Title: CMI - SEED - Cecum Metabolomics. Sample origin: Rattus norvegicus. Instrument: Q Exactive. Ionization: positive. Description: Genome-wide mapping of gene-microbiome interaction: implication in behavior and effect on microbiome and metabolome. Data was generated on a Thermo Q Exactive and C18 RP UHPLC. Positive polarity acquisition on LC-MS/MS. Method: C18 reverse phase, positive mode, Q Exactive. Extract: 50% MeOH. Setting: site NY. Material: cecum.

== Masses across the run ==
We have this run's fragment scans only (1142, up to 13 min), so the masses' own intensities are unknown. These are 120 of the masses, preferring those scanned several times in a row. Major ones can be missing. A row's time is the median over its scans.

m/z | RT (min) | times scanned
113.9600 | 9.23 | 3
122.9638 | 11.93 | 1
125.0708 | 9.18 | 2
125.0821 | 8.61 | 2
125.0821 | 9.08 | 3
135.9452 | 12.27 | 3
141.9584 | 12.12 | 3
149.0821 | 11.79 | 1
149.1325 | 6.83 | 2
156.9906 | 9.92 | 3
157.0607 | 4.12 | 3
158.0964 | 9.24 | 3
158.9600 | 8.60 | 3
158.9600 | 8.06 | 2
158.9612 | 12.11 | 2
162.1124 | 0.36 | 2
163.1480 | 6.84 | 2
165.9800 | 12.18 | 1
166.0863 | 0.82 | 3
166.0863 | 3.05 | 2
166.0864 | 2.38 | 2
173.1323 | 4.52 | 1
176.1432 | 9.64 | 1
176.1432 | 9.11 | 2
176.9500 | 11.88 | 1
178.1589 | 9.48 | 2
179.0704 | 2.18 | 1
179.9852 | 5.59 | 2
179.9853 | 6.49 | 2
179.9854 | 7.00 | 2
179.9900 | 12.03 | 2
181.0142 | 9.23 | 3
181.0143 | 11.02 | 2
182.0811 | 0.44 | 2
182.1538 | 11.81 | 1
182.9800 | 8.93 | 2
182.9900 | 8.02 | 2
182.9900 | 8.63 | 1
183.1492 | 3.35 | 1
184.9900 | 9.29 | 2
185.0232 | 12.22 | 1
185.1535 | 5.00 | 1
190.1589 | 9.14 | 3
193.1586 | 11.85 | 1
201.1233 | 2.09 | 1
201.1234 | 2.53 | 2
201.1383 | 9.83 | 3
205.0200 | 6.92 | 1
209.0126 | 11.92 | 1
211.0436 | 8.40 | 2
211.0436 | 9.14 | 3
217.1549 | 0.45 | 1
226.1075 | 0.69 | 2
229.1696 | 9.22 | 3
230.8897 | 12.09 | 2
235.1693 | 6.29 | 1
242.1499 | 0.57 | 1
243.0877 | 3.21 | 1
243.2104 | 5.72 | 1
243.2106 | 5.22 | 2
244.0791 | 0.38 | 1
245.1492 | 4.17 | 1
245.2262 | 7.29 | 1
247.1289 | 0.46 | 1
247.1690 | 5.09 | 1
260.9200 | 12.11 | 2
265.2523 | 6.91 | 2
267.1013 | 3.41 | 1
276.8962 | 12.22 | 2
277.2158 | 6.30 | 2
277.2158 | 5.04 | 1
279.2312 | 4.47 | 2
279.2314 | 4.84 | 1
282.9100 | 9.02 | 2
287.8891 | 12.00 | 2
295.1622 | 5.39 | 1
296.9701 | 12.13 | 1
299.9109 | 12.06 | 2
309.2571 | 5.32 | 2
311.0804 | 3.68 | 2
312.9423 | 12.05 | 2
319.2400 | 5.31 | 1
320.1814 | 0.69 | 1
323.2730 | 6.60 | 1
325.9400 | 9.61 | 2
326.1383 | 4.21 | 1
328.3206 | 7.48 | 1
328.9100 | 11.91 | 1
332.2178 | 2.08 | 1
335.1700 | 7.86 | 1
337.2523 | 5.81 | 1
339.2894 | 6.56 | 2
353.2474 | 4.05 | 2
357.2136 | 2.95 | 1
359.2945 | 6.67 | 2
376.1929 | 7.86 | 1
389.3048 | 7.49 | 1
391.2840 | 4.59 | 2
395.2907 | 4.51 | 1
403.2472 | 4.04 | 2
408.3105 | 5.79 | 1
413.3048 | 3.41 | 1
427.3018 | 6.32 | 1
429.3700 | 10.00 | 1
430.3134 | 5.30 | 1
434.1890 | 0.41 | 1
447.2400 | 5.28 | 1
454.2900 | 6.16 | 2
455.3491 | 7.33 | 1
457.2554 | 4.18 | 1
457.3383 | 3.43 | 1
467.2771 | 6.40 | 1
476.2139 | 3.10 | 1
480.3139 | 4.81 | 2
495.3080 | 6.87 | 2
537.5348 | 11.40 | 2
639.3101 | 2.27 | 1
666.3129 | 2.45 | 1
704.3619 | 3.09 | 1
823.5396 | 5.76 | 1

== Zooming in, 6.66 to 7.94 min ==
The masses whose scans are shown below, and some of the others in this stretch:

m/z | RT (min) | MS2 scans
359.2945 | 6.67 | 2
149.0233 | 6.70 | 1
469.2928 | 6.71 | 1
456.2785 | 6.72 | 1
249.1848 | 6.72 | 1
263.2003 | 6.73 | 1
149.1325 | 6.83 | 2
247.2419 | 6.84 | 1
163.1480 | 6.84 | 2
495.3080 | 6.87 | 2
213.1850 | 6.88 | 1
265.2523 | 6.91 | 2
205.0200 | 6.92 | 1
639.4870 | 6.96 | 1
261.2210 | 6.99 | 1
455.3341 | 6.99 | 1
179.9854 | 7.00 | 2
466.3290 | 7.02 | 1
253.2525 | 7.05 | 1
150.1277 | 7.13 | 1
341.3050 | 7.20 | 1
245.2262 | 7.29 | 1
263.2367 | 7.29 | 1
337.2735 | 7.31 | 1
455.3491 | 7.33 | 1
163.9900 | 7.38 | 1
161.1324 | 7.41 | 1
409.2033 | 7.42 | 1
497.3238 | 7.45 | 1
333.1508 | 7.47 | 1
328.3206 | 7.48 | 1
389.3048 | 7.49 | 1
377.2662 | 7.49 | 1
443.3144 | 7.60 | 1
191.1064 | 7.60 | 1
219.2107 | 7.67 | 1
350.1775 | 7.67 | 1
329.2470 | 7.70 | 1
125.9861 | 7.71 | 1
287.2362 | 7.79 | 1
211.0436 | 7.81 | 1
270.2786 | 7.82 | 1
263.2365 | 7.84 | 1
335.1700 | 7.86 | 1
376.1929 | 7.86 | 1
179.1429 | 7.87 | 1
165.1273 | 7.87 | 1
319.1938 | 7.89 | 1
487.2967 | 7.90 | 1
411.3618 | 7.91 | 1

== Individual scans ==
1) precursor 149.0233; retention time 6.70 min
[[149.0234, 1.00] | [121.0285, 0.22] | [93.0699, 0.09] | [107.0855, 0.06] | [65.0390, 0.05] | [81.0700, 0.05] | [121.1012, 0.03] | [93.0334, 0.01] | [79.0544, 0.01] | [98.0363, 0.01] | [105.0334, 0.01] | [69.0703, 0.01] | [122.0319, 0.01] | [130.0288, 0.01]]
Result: Ion formula C8H5O3+; adduct and structure open. (p = 1.00).
Fragment ions:
- 65.0390 = C5H5+ loss of C3O3
- 93.0334 = C6H5O+ loss of C2O2
- 105.0334 = C7H5O+ loss of CO2
- 121.0285 = C7H5O2+ loss of CO
- 149.0234 = C8H5O3+ precursor

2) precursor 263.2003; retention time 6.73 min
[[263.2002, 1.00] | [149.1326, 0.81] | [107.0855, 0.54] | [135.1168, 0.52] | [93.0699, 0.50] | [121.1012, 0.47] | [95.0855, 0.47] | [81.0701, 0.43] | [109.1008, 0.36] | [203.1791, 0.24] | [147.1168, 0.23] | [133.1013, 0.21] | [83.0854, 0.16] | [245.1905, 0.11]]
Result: Ion formula C17H27O2+; adduct and structure open. (p = 1.00).
Fragment ions:
- 81.0701 = C6H9+
- 83.0854 = C6H11+
- 93.0699 = C7H9+
- 95.0855 = C7H11+
- 107.0855 = C8H11+
- 109.1008 = C8H13+
- 121.1012 = C9H13+
- 133.1013 = C10H13+
- 135.1168 = C10H15+
- 147.1168 = C11H15+
- 149.1326 = C11H17+
- 203.1791 = C15H23+ loss of C2H4O2
- 245.1905 = C17H25O+ loss of H2O
- 263.2002 = C17H27O2+ precursor

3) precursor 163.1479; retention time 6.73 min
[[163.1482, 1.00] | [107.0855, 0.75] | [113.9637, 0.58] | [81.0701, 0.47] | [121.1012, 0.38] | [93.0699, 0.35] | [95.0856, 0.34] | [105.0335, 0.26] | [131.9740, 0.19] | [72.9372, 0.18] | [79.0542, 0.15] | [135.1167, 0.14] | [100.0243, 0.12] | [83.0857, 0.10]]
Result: Ion formula C12H19+; adduct and structure open. (p = 0.99).
Fragment ions:
- 79.0542 = C6H7+ loss of C6H12
- 81.0701 = C6H9+ loss of C6H10
- 83.0857 = C6H11+ loss of C6H8
- 93.0699 = C7H9+ loss of C5H10
- 95.0856 = C7H11+ loss of C5H8
- 107.0855 = C8H11+ loss of C4H8
- 121.1012 = C9H13+ loss of C3H6
- 135.1167 = C10H15+ loss of C2H4
- 163.1482 = C12H19+ precursor

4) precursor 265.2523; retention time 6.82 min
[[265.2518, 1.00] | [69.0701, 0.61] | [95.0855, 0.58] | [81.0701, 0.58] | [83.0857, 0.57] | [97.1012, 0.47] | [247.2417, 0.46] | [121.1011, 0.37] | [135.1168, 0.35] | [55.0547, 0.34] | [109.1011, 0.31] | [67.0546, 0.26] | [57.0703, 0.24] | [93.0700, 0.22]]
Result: C18H34O2, seen as [M+H-H2O]+: FA 18:1.
Fragment ions:
- 55.0547 = C4H7+
- 57.0703 = C4H9+
- 67.0546 = C5H7+
- 69.0701 = C5H9+
- 81.0701 = C6H9+
- 83.0857 = C6H11+
- 93.0700 = C7H9+
- 95.0855 = C7H11+
- 97.1012 = C7H13+
- 109.1011 = C8H13+
- 121.1011 = C9H13+
- 135.1168 = C10H15+
- 247.2417 = C18H31+ loss of H2O
- 265.2518 = C18H33O+ precursor

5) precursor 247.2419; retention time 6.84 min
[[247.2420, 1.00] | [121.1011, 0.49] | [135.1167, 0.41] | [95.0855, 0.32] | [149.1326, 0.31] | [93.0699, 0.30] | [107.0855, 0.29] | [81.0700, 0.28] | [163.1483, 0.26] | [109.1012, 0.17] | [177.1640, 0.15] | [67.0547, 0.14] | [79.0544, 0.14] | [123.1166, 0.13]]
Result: Appears at about the same time as scan 4, and the two masses fit one molecule, C18H34O2, as [M+H-H2O]+ there and [M+H-2H2O]+ here. The ion is then C18H31+.
Fragment ions:
- 67.0547 = C5H7+
- 79.0544 = C6H7+
- 81.0700 = C6H9+
- 93.0699 = C7H9+
- 95.0855 = C7H11+
- 107.0855 = C8H11+
- 109.1012 = C8H13+
- 121.1011 = C9H13+
- 123.1166 = C9H15+
- 135.1167 = C10H15+
- 149.1326 = C11H17+ loss of C7H14
- 163.1483 = C12H19+ loss of C6H12
- 177.1640 = C13H21+ loss of C5H10
- 247.2420 = C18H31+ precursor

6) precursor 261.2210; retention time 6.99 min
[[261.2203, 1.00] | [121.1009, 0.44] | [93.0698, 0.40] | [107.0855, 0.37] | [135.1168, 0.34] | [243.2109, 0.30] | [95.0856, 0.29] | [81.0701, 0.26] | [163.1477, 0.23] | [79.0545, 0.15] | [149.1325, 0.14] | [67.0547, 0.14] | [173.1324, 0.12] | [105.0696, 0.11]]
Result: Ion formula C18H29O+; adduct and structure open. (p = 1.00).
Fragment ions:
- 67.0547 = C5H7+
- 79.0545 = C6H7+
- 81.0701 = C6H9+
- 93.0698 = C7H9+
- 95.0856 = C7H11+
- 105.0696 = C8H9+
- 107.0855 = C8H11+
- 121.1009 = C9H13+
- 135.1168 = C10H15+
- 149.1325 = C11H17+
- 163.1477 = C12H19+ loss of C6H10O
- 173.1324 = C13H17+ loss of C5H12O
- 243.2109 = C18H27+ loss of H2O
- 261.2203 = C18H29O+ precursor

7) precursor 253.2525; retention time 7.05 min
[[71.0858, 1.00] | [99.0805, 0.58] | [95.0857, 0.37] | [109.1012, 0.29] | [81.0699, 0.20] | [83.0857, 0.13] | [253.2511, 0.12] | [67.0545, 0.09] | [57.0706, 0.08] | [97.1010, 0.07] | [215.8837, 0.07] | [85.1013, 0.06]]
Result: Ion formula C17H33O+; adduct and structure open. (p = 1.00).
Fragment ions:
- 57.0706 = C4H9+
- 67.0545 = C5H7+
- 71.0858 = C5H11+
- 81.0699 = C6H9+
- 83.0857 = C6H11+
- 85.1013 = C6H13+
- 95.0857 = C7H11+
- 97.1010 = C7H13+
- 99.0805 = C6H11O+
- 109.1012 = C8H13+
- 253.2511 = C17H33O+ precursor

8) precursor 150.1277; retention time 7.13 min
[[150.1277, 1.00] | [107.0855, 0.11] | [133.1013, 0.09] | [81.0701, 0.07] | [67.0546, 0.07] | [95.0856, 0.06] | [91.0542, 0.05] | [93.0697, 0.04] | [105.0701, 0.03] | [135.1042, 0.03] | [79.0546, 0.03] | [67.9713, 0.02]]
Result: Ion formula C10H16N+; adduct and structure open. (p = 1.00).
Fragment ions:
- 67.0546 = C5H7+ loss of C5H9N
- 79.0546 = C6H7+ loss of C4H9N
- 81.0701 = C6H9+ loss of C4H7N
- 91.0542 = C7H7+ loss of C3H9N
- 93.0697 = C7H9+ loss of C3H7N
- 95.0856 = C7H11+ loss of C3H5N
- 105.0701 = C8H9+ loss of C2H7N
- 107.0855 = C8H11+ loss of C2H5N
- 133.1013 = C10H13+ loss of NH3
- 150.1277 = C10H16N+ precursor

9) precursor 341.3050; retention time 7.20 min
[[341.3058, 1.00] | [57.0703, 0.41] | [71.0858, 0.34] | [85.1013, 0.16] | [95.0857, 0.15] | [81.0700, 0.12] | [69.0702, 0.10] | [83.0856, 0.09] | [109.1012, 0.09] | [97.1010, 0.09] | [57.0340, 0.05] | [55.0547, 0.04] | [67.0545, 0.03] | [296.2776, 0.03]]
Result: Ion formula C21H41O3+; adduct and structure open. (p = 1.00).
Fragment ions:
- 55.0547 = C4H7+
- 57.0340 = C3H5O+
- 57.0703 = C4H9+
- 67.0545 = C5H7+
- 69.0702 = C5H9+
- 71.0858 = C5H11+
- 81.0700 = C6H9+
- 83.0856 = C6H11+
- 85.1013 = C6H13+
- 95.0857 = C7H11+
- 97.1010 = C7H13+
- 109.1012 = C8H13+
- 341.3058 = C21H41O3+ precursor

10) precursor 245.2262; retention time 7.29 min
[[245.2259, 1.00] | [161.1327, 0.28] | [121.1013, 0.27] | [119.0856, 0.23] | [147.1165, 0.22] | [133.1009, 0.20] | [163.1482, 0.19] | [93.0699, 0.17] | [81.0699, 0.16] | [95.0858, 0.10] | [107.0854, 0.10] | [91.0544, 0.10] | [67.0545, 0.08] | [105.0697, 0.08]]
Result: Ion formula C18H29+; adduct and structure open. (p = 1.00).
Fragment ions:
- 67.0545 = C5H7+
- 81.0699 = C6H9+
- 91.0544 = C7H7+
- 93.0699 = C7H9+
- 95.0858 = C7H11+
- 105.0697 = C8H9+
- 107.0854 = C8H11+
- 119.0856 = C9H11+
- 121.1013 = C9H13+
- 133.1009 = C10H13+
- 147.1165 = C11H15+ loss of C7H14
- 161.1327 = C12H17+ loss of C6H12
- 163.1482 = C12H19+ loss of C6H10
- 245.2259 = C18H29+ precursor

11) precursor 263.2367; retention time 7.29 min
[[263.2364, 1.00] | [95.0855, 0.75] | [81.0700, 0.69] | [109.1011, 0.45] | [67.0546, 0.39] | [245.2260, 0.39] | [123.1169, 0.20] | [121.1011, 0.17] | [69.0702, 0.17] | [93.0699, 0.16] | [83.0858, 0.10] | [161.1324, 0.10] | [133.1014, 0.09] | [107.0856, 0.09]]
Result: Ion formula C18H31O+; adduct and structure open. (p = 1.00). Class: Fatty Acyls.
Fragment ions:
- 67.0546 = C5H7+
- 69.0702 = C5H9+
- 81.0700 = C6H9+
- 83.0858 = C6H11+
- 93.0699 = C7H9+
- 95.0855 = C7H11+
- 107.0856 = C8H11+
- 109.1011 = C8H13+
- 121.1011 = C9H13+
- 123.1169 = C9H15+
- 133.1014 = C10H13+
- 161.1324 = C12H17+
- 245.2260 = C18H29+ loss of H2O
- 263.2364 = C18H31O+ precursor

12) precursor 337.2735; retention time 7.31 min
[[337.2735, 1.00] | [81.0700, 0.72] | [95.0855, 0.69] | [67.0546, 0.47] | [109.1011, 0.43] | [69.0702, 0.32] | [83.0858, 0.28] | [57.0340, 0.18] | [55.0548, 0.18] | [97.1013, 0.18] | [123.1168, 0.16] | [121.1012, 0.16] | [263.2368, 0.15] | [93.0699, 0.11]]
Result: Ion formula C21H37O3+; adduct and structure open. (p = 1.00).
Fragment ions:
- 55.0548 = C4H7+
- 57.0340 = C3H5O+
- 67.0546 = C5H7+
- 69.0702 = C5H9+
- 81.0700 = C6H9+
- 83.0858 = C6H11+
- 93.0699 = C7H9+
- 95.0855 = C7H11+
- 97.1013 = C7H13+
- 109.1011 = C8H13+
- 121.1012 = C9H13+
- 123.1168 = C9H15+
- 263.2368 = C18H31O+ loss of C3H6O2
- 337.2735 = C21H37O3+ precursor

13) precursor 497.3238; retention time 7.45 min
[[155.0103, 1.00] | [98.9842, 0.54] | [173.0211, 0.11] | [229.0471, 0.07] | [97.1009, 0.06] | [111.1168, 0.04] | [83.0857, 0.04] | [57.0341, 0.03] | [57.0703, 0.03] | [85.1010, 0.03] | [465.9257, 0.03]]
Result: Lipid LPG O-18:1 (C24H49O8P, [M+H]+); chains and positions are not fixed. (p = 0.95).
Fragment ions:
- 83.0857 = C6H11+
- 97.1009 = C7H13+
- 98.9842 = H4O4P+
- 111.1168 = C8H15+
- 155.0103 = C3H8O5P+
- 173.0211 = C3H10O6P+
- 229.0471 = C6H14O7P+

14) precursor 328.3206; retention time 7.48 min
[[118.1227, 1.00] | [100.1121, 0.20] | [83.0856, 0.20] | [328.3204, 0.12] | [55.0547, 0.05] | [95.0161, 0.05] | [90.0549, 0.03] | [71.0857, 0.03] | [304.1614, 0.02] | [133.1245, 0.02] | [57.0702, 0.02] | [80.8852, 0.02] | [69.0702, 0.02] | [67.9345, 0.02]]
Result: Ion C20H42NO2+, likely [M+H]+ of C20H41NO2; structure open. (p = 0.94).
Fragment ions:
- 55.0547 = C4H7+
- 83.0856 = C6H11+
- 100.1121 = C6H14N+
- 118.1227 = C6H16NO+
- 328.3204 = C20H42NO2+ precursor

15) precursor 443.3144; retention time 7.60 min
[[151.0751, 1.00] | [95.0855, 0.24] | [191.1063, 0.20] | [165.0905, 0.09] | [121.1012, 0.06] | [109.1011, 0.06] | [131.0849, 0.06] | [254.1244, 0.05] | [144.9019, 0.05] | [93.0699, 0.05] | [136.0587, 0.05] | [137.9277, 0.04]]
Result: Ion formula C28H43O4+; adduct and structure open. (p = 1.00).
Ranked candidates for C28H42O4 [M+H]+:
- CC(=CCCC1(C)CCc2c(C)c(O)cc(C)c2O1)CCC=C(C)CCCC(C)C(=O)O: 14%
- COc1cc(C)c2c(c1)CCC(C)(CCC=C(C)CCC=C(C)CCCC(C)C(=O)O)O2: 13%
- CC(=CCCC1(C)CCc2cc(O)c(C)c(C)c2O1)CCC=C(C)CCCC(C)C(=O)O (in silico): 6%
- not listed: 67%
Fragment ions:
- 93.0699 = C7H9+
- 95.0855 = C7H11+
- 109.1011 = C8H13+
- 121.1012 = C9H13+
- 131.0849 = C10H11+
- 151.0751 = C9H11O2+
- 165.0905 = C10H13O2+
- 191.1063 = C12H15O2+

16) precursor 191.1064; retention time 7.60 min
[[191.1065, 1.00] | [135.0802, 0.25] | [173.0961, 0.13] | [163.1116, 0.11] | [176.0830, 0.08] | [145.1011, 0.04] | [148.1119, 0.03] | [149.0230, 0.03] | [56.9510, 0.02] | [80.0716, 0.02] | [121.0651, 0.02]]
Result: Ion formula C12H15O2+; adduct and structure open. (p = 1.00).
Fragment ions:
- 121.0651 = C8H9O+ loss of C4H6O
- 135.0802 = C9H11O+ loss of C3H4O
- 145.1011 = C11H13+ loss of CH2O2
- 163.1116 = C11H15O+ loss of CO
- 173.0961 = C12H13O+ loss of H2O
- 176.0830 = C11H12O2+•
- 191.1065 = C12H15O2+ precursor

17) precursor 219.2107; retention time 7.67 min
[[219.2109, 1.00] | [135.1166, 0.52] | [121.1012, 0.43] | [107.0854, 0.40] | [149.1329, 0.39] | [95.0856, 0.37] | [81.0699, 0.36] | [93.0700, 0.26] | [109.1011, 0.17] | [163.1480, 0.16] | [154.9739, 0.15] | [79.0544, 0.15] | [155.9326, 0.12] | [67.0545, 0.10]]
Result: Ion formula C16H27+; adduct and structure open. (p = 1.00).
Fragment ions:
- 67.0545 = C5H7+
- 79.0544 = C6H7+
- 81.0699 = C6H9+
- 93.0700 = C7H9+
- 95.0856 = C7H11+
- 107.0854 = C8H11+
- 109.1011 = C8H13+
- 121.1012 = C9H13+ loss of C7H14
- 135.1166 = C10H15+ loss of C6H12
- 149.1329 = C11H17+ loss of C5H10
- 163.1480 = C12H19+ loss of C4H8
- 219.2109 = C16H27+ precursor

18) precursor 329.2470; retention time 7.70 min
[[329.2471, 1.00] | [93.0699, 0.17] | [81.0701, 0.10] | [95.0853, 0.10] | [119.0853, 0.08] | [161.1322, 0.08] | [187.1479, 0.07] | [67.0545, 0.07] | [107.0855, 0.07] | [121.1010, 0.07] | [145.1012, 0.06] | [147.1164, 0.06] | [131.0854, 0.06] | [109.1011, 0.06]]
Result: Ion formula C22H33O2+; adduct and structure open. (p = 1.00). Class: Fatty Acyls.
Fragment ions:
- 67.0545 = C5H7+
- 81.0701 = C6H9+
- 93.0699 = C7H9+
- 95.0853 = C7H11+
- 107.0855 = C8H11+
- 109.1011 = C8H13+
- 119.0853 = C9H11+
- 121.1010 = C9H13+
- 131.0854 = C10H11+
- 145.1012 = C11H13+
- 147.1164 = C11H15+
- 161.1322 = C12H17+
- 187.1479 = C14H19+
- 329.2471 = C22H33O2+ precursor

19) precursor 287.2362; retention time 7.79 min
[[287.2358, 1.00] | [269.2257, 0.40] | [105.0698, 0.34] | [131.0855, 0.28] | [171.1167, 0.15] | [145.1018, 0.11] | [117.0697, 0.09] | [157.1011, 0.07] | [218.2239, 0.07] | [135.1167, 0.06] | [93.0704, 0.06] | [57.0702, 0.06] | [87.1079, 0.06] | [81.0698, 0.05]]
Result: Ion formula C20H31O+; adduct and structure open. (p = 1.00). Class: Fatty Acyls.
Fragment ions:
- 57.0702 = C4H9+
- 81.0698 = C6H9+
- 93.0704 = C7H9+
- 105.0698 = C8H9+
- 117.0697 = C9H9+
- 131.0855 = C10H11+
- 135.1167 = C10H15+
- 145.1018 = C11H13+
- 157.1011 = C12H13+
- 171.1167 = C13H15+
- 269.2257 = C20H29+ loss of H2O
- 287.2358 = C20H31O+ precursor

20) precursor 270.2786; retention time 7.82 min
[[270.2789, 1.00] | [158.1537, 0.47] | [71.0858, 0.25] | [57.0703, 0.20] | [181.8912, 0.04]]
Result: Ion C17H36NO+, likely [M+H]+ of C17H35NO; structure open. (p = 0.97).
Ranked candidates for C17H35NO [M+H]+:
- N,N-bis(2-ethylhexyl)formamide, CCCCC(CC)CN(C=O)CC(CC)CCCC: 28%
- N,N-dioctylformamide, CCCCCCCCN(C=O)CCCCCCCC: 6%
- N-octylnonanamide, CCCCCCCCNC(=O)CCCCCCCC: 4%
- not listed: 62%
Fragment ions:
- 57.0703 = C4H9+
- 71.0858 = C5H11+
- 158.1537 = C9H20NO+
- 270.2789 = C17H36NO+ precursor

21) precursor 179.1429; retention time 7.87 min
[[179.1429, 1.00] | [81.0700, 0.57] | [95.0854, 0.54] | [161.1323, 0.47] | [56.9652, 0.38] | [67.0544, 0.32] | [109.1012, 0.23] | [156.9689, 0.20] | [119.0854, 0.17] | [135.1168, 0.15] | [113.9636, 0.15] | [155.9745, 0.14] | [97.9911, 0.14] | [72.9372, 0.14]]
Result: Ion formula C12H19O+; adduct and structure open. (p = 1.00).
Fragment ions:
- 67.0544 = C5H7+
- 81.0700 = C6H9+ loss of C6H10O
- 95.0854 = C7H11+ loss of C5H8O
- 109.1012 = C8H13+ loss of C4H6O
- 119.0854 = C9H11+ loss of C3H8O
- 135.1168 = C10H15+ loss of C2H4O
- 161.1323 = C12H17+ loss of H2O
- 179.1429 = C12H19O+ precursor

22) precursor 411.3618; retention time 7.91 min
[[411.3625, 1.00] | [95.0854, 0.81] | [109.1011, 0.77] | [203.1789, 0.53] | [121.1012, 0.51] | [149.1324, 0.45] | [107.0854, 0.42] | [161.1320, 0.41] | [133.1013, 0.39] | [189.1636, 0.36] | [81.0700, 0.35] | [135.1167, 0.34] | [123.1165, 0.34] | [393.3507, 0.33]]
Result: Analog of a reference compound (CC(=CCCC(C)C1CCC2(C)C3=CCC4C(C)(C)C(=O)CCC4(C)C3CCC12C)C(=O)O); mass difference -43.9898, -CO2. Ion C29H47O+, neutral C29H46O. Reads as a carboxyl group missing. Treat the relationship as a lead only.
Fragment ions:
- 81.0700 = C6H9+
- 95.0854 = C7H11+
- 107.0854 = C8H11+
- 109.1011 = C8H13+
- 121.1012 = C9H13+
- 123.1165 = C9H15+
- 133.1013 = C10H13+
- 135.1167 = C10H15+
- 149.1324 = C11H17+
- 161.1320 = C12H17+
- 189.1636 = C14H21+
- 203.1789 = C15H23+
- 393.3507 = C29H45+ loss of H2O
- 411.3625 = C29H47O+ precursor

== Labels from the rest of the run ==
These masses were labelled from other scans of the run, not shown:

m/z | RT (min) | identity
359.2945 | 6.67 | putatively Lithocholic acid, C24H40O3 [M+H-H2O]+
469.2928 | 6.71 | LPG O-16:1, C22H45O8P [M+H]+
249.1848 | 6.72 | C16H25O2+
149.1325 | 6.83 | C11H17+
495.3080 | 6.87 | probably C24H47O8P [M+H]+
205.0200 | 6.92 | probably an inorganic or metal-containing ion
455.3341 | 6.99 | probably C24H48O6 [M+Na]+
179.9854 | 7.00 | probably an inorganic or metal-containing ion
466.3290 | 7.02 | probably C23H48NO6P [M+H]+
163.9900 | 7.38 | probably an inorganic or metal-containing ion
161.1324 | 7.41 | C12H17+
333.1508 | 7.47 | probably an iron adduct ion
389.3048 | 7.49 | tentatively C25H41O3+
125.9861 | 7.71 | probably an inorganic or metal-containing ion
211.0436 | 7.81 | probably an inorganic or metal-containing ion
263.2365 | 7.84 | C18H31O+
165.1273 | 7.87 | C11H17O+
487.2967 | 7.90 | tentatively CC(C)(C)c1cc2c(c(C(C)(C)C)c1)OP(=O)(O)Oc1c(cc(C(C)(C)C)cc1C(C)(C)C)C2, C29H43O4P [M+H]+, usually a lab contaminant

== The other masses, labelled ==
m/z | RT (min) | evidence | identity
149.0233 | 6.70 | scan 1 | C8H5O3+
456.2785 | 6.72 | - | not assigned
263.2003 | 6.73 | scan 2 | C17H27O2+
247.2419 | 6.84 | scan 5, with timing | probably [M+H-2H2O]+ of the molecule that gives 265.2523 (putatively FA 18:1)
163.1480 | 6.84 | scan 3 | C12H19+
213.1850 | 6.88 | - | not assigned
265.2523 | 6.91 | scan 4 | putatively FA 18:1, C18H34O2 [M+H-H2O]+
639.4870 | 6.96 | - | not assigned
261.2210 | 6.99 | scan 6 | C18H29O+
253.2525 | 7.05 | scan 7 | C17H33O+
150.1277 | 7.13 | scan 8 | C10H16N+
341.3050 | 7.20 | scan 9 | C21H41O3+
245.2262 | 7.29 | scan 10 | C18H29+
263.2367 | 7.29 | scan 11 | C18H31O+
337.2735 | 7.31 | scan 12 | C21H37O3+
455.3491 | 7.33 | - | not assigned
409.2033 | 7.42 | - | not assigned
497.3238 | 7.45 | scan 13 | LPG O-18:1, C24H49O8P [M+H]+
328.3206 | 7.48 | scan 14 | probably C20H41NO2 [M+H]+
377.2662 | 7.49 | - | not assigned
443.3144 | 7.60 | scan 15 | C28H43O4+
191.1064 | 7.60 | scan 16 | C12H15O2+
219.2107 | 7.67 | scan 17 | C16H27+
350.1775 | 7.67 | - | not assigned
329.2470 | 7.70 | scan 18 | C22H33O2+
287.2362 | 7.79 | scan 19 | C20H31O+
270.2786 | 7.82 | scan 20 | probably C17H35NO [M+H]+
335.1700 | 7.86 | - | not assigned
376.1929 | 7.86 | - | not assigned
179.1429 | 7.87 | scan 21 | C12H19O+
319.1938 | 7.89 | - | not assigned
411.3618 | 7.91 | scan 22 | C29H47O+

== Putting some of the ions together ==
- At 6.91 min, 2 masses probably come from one molecule, putatively FA 18:1 (C18H34O2): 265.2523 [M+H-H2O]+ and 247.2419 [M+H-2H2O]+.